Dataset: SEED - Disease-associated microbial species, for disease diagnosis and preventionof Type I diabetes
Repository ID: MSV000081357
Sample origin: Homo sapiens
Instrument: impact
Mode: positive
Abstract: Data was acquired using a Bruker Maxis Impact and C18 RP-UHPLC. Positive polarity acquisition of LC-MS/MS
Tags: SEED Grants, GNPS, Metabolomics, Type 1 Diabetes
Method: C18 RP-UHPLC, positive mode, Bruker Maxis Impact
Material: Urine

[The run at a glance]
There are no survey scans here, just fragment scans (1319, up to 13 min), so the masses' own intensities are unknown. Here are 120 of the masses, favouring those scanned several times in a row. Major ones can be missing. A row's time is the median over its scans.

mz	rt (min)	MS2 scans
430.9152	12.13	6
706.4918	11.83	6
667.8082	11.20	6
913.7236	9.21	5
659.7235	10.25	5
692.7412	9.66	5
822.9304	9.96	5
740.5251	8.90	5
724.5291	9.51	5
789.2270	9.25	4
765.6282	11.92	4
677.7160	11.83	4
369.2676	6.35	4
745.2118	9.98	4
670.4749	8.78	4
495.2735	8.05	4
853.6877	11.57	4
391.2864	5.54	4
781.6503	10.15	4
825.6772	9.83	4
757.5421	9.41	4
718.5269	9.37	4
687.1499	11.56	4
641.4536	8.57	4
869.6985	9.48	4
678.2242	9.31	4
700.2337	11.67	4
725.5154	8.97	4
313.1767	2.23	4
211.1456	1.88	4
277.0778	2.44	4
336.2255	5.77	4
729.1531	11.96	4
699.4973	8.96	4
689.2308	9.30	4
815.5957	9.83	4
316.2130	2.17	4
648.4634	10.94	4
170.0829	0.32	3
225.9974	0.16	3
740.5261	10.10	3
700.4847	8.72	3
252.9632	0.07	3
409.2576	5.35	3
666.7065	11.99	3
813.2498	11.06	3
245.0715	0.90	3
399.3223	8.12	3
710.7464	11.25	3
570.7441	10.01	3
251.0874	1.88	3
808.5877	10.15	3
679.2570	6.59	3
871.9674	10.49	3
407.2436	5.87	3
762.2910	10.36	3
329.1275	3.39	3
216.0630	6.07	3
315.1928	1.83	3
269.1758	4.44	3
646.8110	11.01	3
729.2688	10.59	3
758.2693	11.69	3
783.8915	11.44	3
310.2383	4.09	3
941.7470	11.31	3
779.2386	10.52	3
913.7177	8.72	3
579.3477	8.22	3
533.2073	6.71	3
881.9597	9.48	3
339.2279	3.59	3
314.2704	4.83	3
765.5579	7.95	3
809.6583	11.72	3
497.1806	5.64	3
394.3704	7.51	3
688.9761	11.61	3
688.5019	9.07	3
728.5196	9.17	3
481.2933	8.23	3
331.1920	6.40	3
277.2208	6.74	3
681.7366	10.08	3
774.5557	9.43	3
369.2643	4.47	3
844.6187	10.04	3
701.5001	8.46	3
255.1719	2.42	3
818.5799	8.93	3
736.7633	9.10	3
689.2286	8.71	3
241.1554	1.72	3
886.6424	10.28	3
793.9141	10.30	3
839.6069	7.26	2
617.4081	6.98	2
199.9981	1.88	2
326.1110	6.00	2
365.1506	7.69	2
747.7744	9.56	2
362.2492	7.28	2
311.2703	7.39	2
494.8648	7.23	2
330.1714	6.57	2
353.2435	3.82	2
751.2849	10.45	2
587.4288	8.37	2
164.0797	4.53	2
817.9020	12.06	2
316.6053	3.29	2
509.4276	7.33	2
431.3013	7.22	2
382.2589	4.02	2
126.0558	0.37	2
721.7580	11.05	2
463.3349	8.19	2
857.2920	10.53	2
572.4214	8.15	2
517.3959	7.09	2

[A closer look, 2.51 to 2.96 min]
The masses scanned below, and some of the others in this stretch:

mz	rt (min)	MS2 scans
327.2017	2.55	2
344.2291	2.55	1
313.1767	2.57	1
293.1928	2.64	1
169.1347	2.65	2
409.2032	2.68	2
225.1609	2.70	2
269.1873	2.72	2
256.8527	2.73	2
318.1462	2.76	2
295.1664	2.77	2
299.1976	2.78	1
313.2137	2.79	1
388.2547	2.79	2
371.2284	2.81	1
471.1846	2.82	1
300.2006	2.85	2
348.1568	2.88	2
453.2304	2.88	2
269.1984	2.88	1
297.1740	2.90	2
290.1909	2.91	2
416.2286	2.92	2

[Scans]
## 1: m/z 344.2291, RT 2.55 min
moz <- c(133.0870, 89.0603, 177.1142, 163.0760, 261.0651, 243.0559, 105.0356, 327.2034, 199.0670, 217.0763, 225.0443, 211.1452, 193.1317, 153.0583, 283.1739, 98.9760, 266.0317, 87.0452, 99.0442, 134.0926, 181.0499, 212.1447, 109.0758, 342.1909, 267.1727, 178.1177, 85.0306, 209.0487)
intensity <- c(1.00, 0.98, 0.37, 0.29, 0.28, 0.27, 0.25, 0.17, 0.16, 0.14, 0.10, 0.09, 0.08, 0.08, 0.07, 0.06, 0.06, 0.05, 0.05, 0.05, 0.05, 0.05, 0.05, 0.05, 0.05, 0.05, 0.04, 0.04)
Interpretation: [M+NH4]+ of C14H30O8, probably heptaethylene glycol, OCCOCCOCCOCCOCCOCCOCCO. (p = 0.73).
Chance of each structure for C14H30O8 [M+NH4]+:
- 73% heptaethylene glycol, OCCOCCOCCOCCOCCOCCOCCO
- 27% something else
Annotated peaks:
- 327.2034: C14H31O8+ loss of NH3
- 283.1739: C12H27O7+ from *OCCOCCOCCOCCOCCOCCO
- 177.1142: C8H17O4+ from *CCOCCOCCOCCO
- 163.0760: C10H11O2+
- 133.0870: C6H13O3+ from *CCOCCOCCO
- 99.0442: C5H7O2+
- 89.0603: C4H9O2+ from *CCOCCO
- 87.0452: C4H7O2+

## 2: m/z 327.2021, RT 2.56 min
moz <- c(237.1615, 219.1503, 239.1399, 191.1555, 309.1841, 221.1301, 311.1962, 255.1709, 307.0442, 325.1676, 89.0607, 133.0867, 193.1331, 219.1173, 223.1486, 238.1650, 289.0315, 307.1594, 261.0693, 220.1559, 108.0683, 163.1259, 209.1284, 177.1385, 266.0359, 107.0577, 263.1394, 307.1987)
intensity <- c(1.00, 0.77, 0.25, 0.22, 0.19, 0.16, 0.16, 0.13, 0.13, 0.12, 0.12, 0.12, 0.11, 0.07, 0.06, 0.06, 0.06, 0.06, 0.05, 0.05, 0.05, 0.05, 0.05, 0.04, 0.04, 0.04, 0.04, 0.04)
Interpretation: Comes out with scan 1, and together they fit one molecule, C14H30O8, as [M+NH4]+ there and [M+H]+ here. That would make the ion C14H31O8+.

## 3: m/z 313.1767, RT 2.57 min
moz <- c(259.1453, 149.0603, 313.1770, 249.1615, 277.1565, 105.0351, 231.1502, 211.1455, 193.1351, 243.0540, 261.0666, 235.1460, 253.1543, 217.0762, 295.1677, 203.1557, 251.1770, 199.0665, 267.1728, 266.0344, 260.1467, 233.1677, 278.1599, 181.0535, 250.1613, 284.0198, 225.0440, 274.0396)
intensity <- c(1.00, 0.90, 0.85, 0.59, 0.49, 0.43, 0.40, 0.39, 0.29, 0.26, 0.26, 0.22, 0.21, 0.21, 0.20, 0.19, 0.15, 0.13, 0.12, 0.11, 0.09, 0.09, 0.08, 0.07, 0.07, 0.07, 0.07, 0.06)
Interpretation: Ion formula C15H25N2O5+; adduct and structure open. (p = 0.95).
Annotated peaks:
- 313.1770: precursor
- 295.1677: C15H23N2O4+ loss of H2O
- 277.1565: C15H21N2O3+ loss of 2 H2O
- 267.1728: C14H23N2O3+ loss of CH2O2
- 259.1453: C15H19N2O2+ loss of 3 H2O
- 253.1543: C13H21N2O3+ loss of C2H4O2
- 251.1770: C14H23N2O2+ loss of CH2O3
- 249.1615: C14H21N2O2+ loss of CH2O2 + H2O
- 235.1460: C13H19N2O2+ loss of C2H6O3
- 233.1677: C14H21N2O+ loss of CH4O4
- 231.1502: C14H19N2O+
- 211.1455: C11H19N2O2+
- 203.1557: C13H19N2+
- 193.1351: C11H17N2O+
- 149.0603: C9H9O2+
- 105.0351: C7H5O+

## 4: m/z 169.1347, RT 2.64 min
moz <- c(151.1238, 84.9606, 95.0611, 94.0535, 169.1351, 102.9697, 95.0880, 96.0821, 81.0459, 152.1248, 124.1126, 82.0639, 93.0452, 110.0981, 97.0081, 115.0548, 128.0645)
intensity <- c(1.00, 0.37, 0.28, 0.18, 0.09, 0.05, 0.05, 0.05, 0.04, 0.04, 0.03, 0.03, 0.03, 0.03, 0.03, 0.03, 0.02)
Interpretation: C9H17N2O+; most likely C9H16N2O as [M+H]+. No structure assigned. (p = 0.99).
Chance of each structure for C9H16N2O [M+H]+:
- 49% (2-pentyl-1H-imidazol-5-yl)methanol, CCCCCc1ncc(CO)[nH]1
- 8% (5-pentyl-1H-imidazol-2-yl)methanol, CCCCCc1cnc(CO)[nH]1
- 3% [2-(3-methylbutyl)-1H-imidazol-5-yl]methanol, CC(C)CCc1ncc(CO)[nH]1
- 40% something else
Annotated peaks:
- 169.1351: precursor
- 151.1238: C9H15N2+ loss of H2O
- 96.0821: C6H10N+ loss of C3H7NO
- 95.0611: C5H7N2+ loss of C4H10O
- 81.0459: C4H5N2+ loss of C5H12O

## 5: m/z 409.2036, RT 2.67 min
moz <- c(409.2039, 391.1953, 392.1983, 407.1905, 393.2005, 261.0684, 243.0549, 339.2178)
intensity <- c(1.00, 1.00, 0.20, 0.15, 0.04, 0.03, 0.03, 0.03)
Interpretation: Losses from the precursor: H2O to 391.1953. Formula candidates: C23H26FN4O2+, score 0.80. Top candidate: [M+H]+ of C23H25FN4O2.

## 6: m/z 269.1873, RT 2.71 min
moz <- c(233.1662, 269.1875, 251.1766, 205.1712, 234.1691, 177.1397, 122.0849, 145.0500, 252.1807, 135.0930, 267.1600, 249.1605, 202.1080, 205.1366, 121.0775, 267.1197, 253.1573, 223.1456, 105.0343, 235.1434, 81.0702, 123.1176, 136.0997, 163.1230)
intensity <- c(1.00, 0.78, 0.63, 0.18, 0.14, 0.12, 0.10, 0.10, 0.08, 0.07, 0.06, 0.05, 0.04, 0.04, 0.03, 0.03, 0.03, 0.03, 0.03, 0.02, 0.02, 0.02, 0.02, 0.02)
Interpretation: Ion formula probably C14H25N2O3+. (p = 0.60).
Annotated peaks:
- 269.1875: precursor
- 251.1766: C14H23N2O2+ loss of H2O
- 233.1662: C14H21N2O+ loss of 2 H2O
- 205.1712: C13H21N2+ loss of CH2O2 + H2O
- 177.1397: C11H17N2+ loss of C3H8O3
- 135.0930: C8H11N2+

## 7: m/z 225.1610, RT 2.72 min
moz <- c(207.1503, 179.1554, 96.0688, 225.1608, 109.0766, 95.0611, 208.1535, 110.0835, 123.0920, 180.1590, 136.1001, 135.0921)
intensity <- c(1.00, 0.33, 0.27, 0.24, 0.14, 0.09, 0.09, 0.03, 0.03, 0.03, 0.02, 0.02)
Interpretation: Tentatively 8-(1-methylimidazol-2-yl)octanoic acid, Cn1ccnc1CCCCCCCC(=O)O (C12H20N2O2, [M+H]+). (p = 0.50).
Chance of each structure for C12H20N2O2 [M+H]+:
- 50% 8-(1-methylimidazol-2-yl)octanoic acid, Cn1ccnc1CCCCCCCC(=O)O
- 50% something else
Annotated peaks:
- 225.1608: precursor
- 207.1503: C12H19N2O+ loss of H2O
- 179.1554: C11H19N2+ loss of CH2O2
- 109.0766: C6H9N2+
- 95.0611: C5H7N2+

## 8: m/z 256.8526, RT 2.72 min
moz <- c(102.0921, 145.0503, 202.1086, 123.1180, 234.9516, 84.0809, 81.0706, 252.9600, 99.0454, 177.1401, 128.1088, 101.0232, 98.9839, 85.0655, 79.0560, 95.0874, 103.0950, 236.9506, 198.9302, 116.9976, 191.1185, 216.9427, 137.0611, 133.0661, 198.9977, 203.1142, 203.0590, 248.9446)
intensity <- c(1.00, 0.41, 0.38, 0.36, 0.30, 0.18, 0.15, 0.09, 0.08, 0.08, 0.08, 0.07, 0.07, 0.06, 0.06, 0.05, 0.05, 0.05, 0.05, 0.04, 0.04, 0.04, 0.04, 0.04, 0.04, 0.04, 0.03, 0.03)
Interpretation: Unknown.

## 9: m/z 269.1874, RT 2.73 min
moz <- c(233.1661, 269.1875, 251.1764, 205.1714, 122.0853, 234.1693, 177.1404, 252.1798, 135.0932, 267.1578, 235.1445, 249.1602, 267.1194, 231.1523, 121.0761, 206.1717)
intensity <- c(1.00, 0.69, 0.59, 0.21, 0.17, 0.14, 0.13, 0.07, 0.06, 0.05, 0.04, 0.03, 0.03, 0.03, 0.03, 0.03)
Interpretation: Ion formula probably C14H25N2O3+. (p = 0.60).
Annotated peaks:
- 269.1875: precursor
- 251.1764: C14H23N2O2+ loss of H2O
- 233.1661: C14H21N2O+ loss of 2 H2O
- 205.1714: C13H21N2+ loss of CH2O2 + H2O
- 177.1404: C11H17N2+ loss of C3H8O3
- 135.0932: C8H11N2+

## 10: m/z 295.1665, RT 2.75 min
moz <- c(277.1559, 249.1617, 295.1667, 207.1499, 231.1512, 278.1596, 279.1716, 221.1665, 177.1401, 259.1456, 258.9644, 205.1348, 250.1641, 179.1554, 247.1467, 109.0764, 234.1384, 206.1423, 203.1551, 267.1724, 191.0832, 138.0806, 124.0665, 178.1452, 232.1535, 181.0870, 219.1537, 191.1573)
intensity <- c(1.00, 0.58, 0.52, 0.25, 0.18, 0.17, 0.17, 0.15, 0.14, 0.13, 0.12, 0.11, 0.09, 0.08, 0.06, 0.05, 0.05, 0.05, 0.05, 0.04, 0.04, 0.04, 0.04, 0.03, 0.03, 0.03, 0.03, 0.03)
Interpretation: C15H23N2O4+; most likely C15H22N2O4 as [M+H]+. No structure assigned. (p = 0.83).
Chance of each structure for C15H22N2O4 [M+H]+:
- 11% O=C1CCCN2CCCC(O)(C2=O)C2CCCC(=O)N2C1
- 8% O=C1CCCN2CCCC(O)(CN3C(=O)CCCC13)C2=O
- 4% O=C1N2CCCCC2C2(O)CC1(O)C1CCCCN1C2=O (in silico)
- 77% something else
Annotated peaks:
- 295.1667: precursor
- 277.1559: C15H21N2O3+ loss of H2O
- 267.1724: C14H23N2O3+ loss of CO
- 259.1456: C15H19N2O2+ loss of 2 H2O
- 249.1617: C14H21N2O2+ loss of CH2O2
- 247.1467: C14H19N2O2+ loss of CH4O2
- 231.1512: C14H19N2O+ loss of CH2O2 + H2O
- 221.1665: C13H21N2O+ loss of C2H2O3
- 207.1499: C12H19N2O+ loss of C3H4O3
- 205.1348: C12H17N2O+ loss of C3H6O3
- 203.1551: C13H19N2+ loss of C2H4O4
- 191.0832: C10H11N2O2+
- 179.1554: C11H19N2+
- 177.1401: C11H17N2+
- 109.0764: C6H9N2+

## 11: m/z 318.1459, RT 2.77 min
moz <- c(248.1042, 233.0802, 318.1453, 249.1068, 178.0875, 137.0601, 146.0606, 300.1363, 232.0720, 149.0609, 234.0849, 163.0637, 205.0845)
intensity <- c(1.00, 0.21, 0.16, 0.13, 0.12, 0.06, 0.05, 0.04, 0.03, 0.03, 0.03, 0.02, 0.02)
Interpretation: C16H20N3O4+; most likely C16H19N3O4 as [M+H]+. No structure assigned. (p = 0.97).
Annotated peaks:
- 318.1453: precursor
- 248.1042: C12H14N3O3+ loss of C4H6O
- 233.0802: C13H13O4+ loss of C3H7N3
- 178.0875: C10H12NO2+
- 146.0606: C9H8NO+
- 137.0601: C8H9O2+

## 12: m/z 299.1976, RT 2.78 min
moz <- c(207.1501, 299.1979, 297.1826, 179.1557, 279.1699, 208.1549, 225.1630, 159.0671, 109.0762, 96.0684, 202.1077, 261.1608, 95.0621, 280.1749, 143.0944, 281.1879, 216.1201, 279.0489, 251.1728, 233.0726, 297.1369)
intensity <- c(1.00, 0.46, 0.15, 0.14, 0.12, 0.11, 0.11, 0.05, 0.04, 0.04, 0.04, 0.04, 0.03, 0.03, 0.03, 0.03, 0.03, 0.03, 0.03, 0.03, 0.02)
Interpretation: Ion formula probably C15H27N2O4+. (p = 0.77).
Annotated peaks:
- 299.1979: precursor
- 207.1501: C12H19N2O+ loss of C3H8O3
- 179.1557: C11H19N2+
- 159.0671: C7H11O4+
- 109.0762: C6H9N2+

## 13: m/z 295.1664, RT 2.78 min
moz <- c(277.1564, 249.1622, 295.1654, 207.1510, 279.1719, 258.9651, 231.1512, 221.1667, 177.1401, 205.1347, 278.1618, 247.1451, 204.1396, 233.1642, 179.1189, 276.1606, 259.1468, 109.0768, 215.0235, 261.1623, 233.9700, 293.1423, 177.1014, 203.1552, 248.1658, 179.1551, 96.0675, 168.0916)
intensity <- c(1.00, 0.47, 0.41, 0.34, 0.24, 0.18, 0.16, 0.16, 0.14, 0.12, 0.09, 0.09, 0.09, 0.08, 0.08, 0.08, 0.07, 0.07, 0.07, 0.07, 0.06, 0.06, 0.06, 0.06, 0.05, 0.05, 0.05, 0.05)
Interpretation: C15H23N2O4+; most likely C15H22N2O4 as [M+H]+. No structure assigned. (p = 0.79).
Annotated peaks:
- 295.1654: precursor
- 277.1564: C15H21N2O3+ loss of H2O
- 259.1468: C15H19N2O2+ loss of 2 H2O
- 249.1622: C14H21N2O2+ loss of CH2O2
- 247.1451: C14H19N2O2+ loss of CH4O2
- 233.1642: C14H21N2O+ loss of CH2O3
- 231.1512: C14H19N2O+ loss of CH2O2 + H2O
- 221.1667: C13H21N2O+ loss of C2H2O3
- 207.1510: C12H19N2O+ loss of C3H4O3
- 205.1347: C12H17N2O+ loss of C3H6O3
- 204.1396: C13H18NO+ loss of C2H5NO3
- 203.1552: C13H19N2+ loss of C2H4O4
- 179.1551: C11H19N2+
- 179.1189: C10H15N2O+
- 177.1401: C11H17N2+
- 177.1014: C10H13N2O+
- 109.0768: C6H9N2+

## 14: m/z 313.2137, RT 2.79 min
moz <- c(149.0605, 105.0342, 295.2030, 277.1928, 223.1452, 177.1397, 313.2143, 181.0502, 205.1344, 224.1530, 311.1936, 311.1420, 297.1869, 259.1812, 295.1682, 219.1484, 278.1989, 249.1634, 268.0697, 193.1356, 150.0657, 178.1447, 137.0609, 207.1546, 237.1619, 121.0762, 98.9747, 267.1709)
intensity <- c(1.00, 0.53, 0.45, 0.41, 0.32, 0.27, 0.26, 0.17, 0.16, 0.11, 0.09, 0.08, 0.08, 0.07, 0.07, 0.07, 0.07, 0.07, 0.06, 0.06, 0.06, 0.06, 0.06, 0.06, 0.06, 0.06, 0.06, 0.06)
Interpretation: Ion formula probably C16H29N2O4+. (p = 0.66).
Chance of each structure for C16H28N2O4 [M+H]+:
- 24% 3-[3,5,6-tris(3-hydroxypropyl)pyrazin-2-yl]propan-1-ol, OCCCc1nc(CCCO)c(CCCO)nc1CCCO
- 16% 2-[5-(3,4-dihydroxyhexan-2-yl)pyrazin-2-yl]hexane-3,4-diol, CCC(O)C(O)C(C)c1cnc(C(C)C(O)C(O)CC)cn1
- 5% 3-[3,5,6-tris(3-hydroxypropyl)pyridazin-4-yl]propan-1-ol, OCCCc1nnc(CCCO)c(CCCO)c1CCCO
- 5% 1-[3,5,6-tris(1-hydroxypropyl)pyridazin-4-yl]propan-1-ol, CCC(O)c1nnc(C(O)CC)c(C(O)CC)c1C(O)CC
- 50% something else
Annotated peaks:
- 313.2143: precursor
- 295.2030: C16H27N2O3+ loss of H2O
- 277.1928: C16H25N2O2+ loss of 2 H2O
- 267.1709: C14H23N2O3+ loss of C2H6O
- 259.1812: C16H23N2O+ loss of 3 H2O
- 237.1619: C13H21N2O2+ loss of C3H8O2
- 223.1452: C12H19N2O2+ loss of C4H10O2
- 219.1484: C13H19N2O+
- 193.1356: C11H17N2O+
- 177.1397: C11H17N2+
- 149.0605: C9H9O2+
- 137.0609: C8H9O2+
- 121.0762: C7H9N2+
- 105.0342: C7H5O+

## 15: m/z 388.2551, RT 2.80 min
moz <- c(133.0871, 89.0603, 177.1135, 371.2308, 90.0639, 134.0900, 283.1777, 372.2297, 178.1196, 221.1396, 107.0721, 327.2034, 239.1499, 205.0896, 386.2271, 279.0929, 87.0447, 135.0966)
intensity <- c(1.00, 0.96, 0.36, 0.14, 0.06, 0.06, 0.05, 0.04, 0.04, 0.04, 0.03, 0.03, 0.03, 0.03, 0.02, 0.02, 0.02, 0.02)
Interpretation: [M+NH4]+ of C16H34O9, probably Octaethylene glycol, OCCOCCOCCOCCOCCOCCOCCOCCO. (p = 0.87).
Chance of each structure for C16H34O9 [M+NH4]+:
- 87% Octaethylene glycol, OCCOCCOCCOCCOCCOCCOCCOCCO
- 13% something else
Annotated peaks:
- 371.2308: C16H35O9+ loss of NH3
- 177.1135: C8H17O4+ from *CCOCCOCCOCCO
- 133.0871: C6H13O3+ from *CCOCCOCCO
- 89.0603: C4H9O2+ from *CCOCCO

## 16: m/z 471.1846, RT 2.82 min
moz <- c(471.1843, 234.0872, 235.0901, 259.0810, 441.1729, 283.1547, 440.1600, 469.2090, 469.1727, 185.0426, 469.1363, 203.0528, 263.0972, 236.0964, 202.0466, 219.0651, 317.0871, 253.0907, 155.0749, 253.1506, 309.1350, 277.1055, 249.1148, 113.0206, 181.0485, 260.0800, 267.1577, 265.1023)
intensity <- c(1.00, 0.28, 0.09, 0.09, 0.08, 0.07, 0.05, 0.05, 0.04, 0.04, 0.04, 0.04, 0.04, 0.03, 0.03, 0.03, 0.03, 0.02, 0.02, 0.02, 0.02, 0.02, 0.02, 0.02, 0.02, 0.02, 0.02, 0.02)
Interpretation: C20H32NaO11+; most likely C20H32O11 as [M+Na]+. No structure assigned. (p = 0.94).
Chance of each structure for C20H32O11 [M+Na]+:
- 16% COc1cc(CCCO)cc(OC)c1OC(CO)COC1OC(CO)C(O)C(O)C1O (in silico)
- 8% COc1cc(OC(CO)COC2OC(CO)C(O)C(O)C2O)c(OC)cc1CCCO
- 76% something else
Annotated peaks:
- 471.1843: precursor
- 441.1729: C19H30NaO10+ loss of CH2O
- 309.1350: C16H21O6+
- 277.1055: C13H18NaO5+
- 265.1023: C12H18NaO5+
- 253.0907: C9H17O8+
- 249.1148: C14H17O4+
- 113.0206: C3H6NaO3+

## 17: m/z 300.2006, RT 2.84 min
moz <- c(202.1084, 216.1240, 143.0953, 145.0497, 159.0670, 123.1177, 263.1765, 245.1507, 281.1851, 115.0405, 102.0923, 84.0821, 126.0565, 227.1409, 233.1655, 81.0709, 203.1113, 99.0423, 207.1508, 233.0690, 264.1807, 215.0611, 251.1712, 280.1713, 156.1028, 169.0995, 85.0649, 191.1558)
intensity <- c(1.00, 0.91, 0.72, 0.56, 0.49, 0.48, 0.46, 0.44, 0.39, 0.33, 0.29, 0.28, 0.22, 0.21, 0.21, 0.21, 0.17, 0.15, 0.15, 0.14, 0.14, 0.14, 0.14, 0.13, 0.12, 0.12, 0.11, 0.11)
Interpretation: Ion formula probably C15H27N2O4+. What was isolated is the M+1 isotope of that ion. (p = 0.67)

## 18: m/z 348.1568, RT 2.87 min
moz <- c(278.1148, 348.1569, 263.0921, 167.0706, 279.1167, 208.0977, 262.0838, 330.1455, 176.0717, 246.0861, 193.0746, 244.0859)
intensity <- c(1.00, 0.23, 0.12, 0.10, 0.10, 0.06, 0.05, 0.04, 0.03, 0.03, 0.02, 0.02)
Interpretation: Ion formula probably C17H22N3O5+. (p = 0.67).
Annotated peaks:
- 348.1569: precursor
- 330.1455: C17H20N3O4+ loss of H2O
- 278.1148: C13H16N3O4+ loss of C4H6O
- 263.0921: C14H15O5+ loss of C3H7N3
- 208.0977: C11H14NO3+
- 167.0706: C9H11O3+

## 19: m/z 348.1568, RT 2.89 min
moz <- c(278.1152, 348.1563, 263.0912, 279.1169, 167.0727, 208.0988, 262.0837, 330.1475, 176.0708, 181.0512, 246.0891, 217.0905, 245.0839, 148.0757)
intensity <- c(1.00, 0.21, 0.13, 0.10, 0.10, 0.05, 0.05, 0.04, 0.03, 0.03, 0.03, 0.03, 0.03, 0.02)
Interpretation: Ion formula probably C17H22N3O5+. (p = 0.67).
Annotated peaks:
- 348.1563: precursor
- 278.1152: C13H16N3O4+ loss of C4H6O
- 263.0912: C14H15O5+ loss of C3H7N3
- 208.0988: C11H14NO3+

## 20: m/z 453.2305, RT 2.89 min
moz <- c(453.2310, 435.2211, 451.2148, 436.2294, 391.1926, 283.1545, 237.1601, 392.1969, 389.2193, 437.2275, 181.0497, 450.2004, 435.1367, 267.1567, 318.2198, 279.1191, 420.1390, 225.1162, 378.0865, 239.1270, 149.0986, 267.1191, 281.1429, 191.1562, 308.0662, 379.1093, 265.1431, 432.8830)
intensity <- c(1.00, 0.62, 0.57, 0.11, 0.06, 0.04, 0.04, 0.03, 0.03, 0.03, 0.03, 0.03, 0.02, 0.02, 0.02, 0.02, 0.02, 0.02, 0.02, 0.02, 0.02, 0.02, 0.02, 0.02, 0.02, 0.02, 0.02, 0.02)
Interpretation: Losses from the precursor: H2O to 435.2211. Formula candidates: C25H30FN4O3+, score 0.19; C28H29N4O2+, score 0.13.

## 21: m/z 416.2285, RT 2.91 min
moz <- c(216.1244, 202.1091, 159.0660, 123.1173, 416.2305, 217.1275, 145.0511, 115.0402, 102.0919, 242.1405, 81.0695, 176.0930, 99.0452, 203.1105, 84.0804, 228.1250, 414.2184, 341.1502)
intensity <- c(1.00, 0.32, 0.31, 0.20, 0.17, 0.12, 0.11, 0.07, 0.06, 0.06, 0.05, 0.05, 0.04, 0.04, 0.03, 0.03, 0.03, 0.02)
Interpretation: C20H34NO8+; most likely C20H33NO8 as [M+H]+. No structure assigned. (p = 0.97).
Chance of each structure for C20H33NO8 [M+H]+:
- 17% COC(=O)CCC(=O)OCCN1C(C)(C)CC(OC(=O)CCC(=O)O)CC1(C)C (in silico)
- 83% something else
Annotated peaks:
- 416.2305: precursor
- 242.1405: C12H20NO4+
- 216.1244: C10H18NO4+
- 202.1091: C9H16NO4+
- 176.0930: C7H14NO4+
- 159.0660: C7H11O4+
- 145.0511: C6H9O4+
- 123.1173: C9H15+
- 115.0402: C5H7O3+
- 102.0919: C5H12NO+
- 99.0452: C5H7O2+
- 81.0695: C6H9+

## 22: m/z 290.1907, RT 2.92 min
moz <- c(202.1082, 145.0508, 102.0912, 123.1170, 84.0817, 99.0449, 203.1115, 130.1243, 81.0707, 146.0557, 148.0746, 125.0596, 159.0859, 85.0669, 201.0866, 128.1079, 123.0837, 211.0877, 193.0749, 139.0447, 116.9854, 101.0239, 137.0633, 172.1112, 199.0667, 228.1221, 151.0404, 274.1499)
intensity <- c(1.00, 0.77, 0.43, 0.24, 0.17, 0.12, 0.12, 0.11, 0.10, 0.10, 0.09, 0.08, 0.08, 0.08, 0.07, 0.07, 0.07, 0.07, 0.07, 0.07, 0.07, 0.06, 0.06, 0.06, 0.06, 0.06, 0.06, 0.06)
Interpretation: Small ions: 84.0817 C5H10N+, 81.0707 C6H9+.

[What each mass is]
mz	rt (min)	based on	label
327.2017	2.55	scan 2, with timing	probably [M+H]+ of the molecule that gives 344.2291 (likely heptaethylene glycol), usually a lab contaminant
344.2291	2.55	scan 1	likely heptaethylene glycol, C14H30O8 [M+NH4]+, usually a lab contaminant
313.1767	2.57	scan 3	C15H25N2O5+
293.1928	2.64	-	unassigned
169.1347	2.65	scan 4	probably C9H16N2O [M+H]+
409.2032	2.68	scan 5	unassigned
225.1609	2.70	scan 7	tentatively 8-(1-methylimidazol-2-yl)octanoic acid, C12H20N2O2 [M+H]+
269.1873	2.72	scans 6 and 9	tentatively C14H25N2O3+
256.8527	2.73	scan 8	unassigned
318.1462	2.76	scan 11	probably C16H19N3O4 [M+H]+
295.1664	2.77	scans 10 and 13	probably C15H22N2O4 [M+H]+
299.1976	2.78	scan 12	tentatively C15H27N2O4+
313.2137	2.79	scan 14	tentatively C16H29N2O4+
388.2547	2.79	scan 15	likely Octaethylene glycol, C16H34O9 [M+NH4]+, usually a lab contaminant
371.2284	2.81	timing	probably [M+H]+ of the molecule that gives 388.2547 (likely Octaethylene glycol), usually a lab contaminant
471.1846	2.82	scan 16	probably C20H32O11 [M+Na]+
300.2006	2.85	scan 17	perhaps an isotope peak of C15H27N2O4+
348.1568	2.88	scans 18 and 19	tentatively C17H22N3O5+
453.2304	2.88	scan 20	unassigned
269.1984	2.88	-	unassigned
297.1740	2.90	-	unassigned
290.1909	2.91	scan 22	unassigned
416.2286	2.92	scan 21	probably C20H33NO8 [M+H]+

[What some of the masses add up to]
- At 2.55 min, 2 masses probably come from one molecule, likely heptaethylene glycol (C14H30O8), usually a lab contaminant: 344.2291 [M+NH4]+ and 327.2017 [M+H]+.
- At 2.79 min, 2 masses probably come from one molecule, likely Octaethylene glycol (C16H34O9), usually a lab contaminant: 388.2547 [M+NH4]+ and 371.2284 [M+H]+.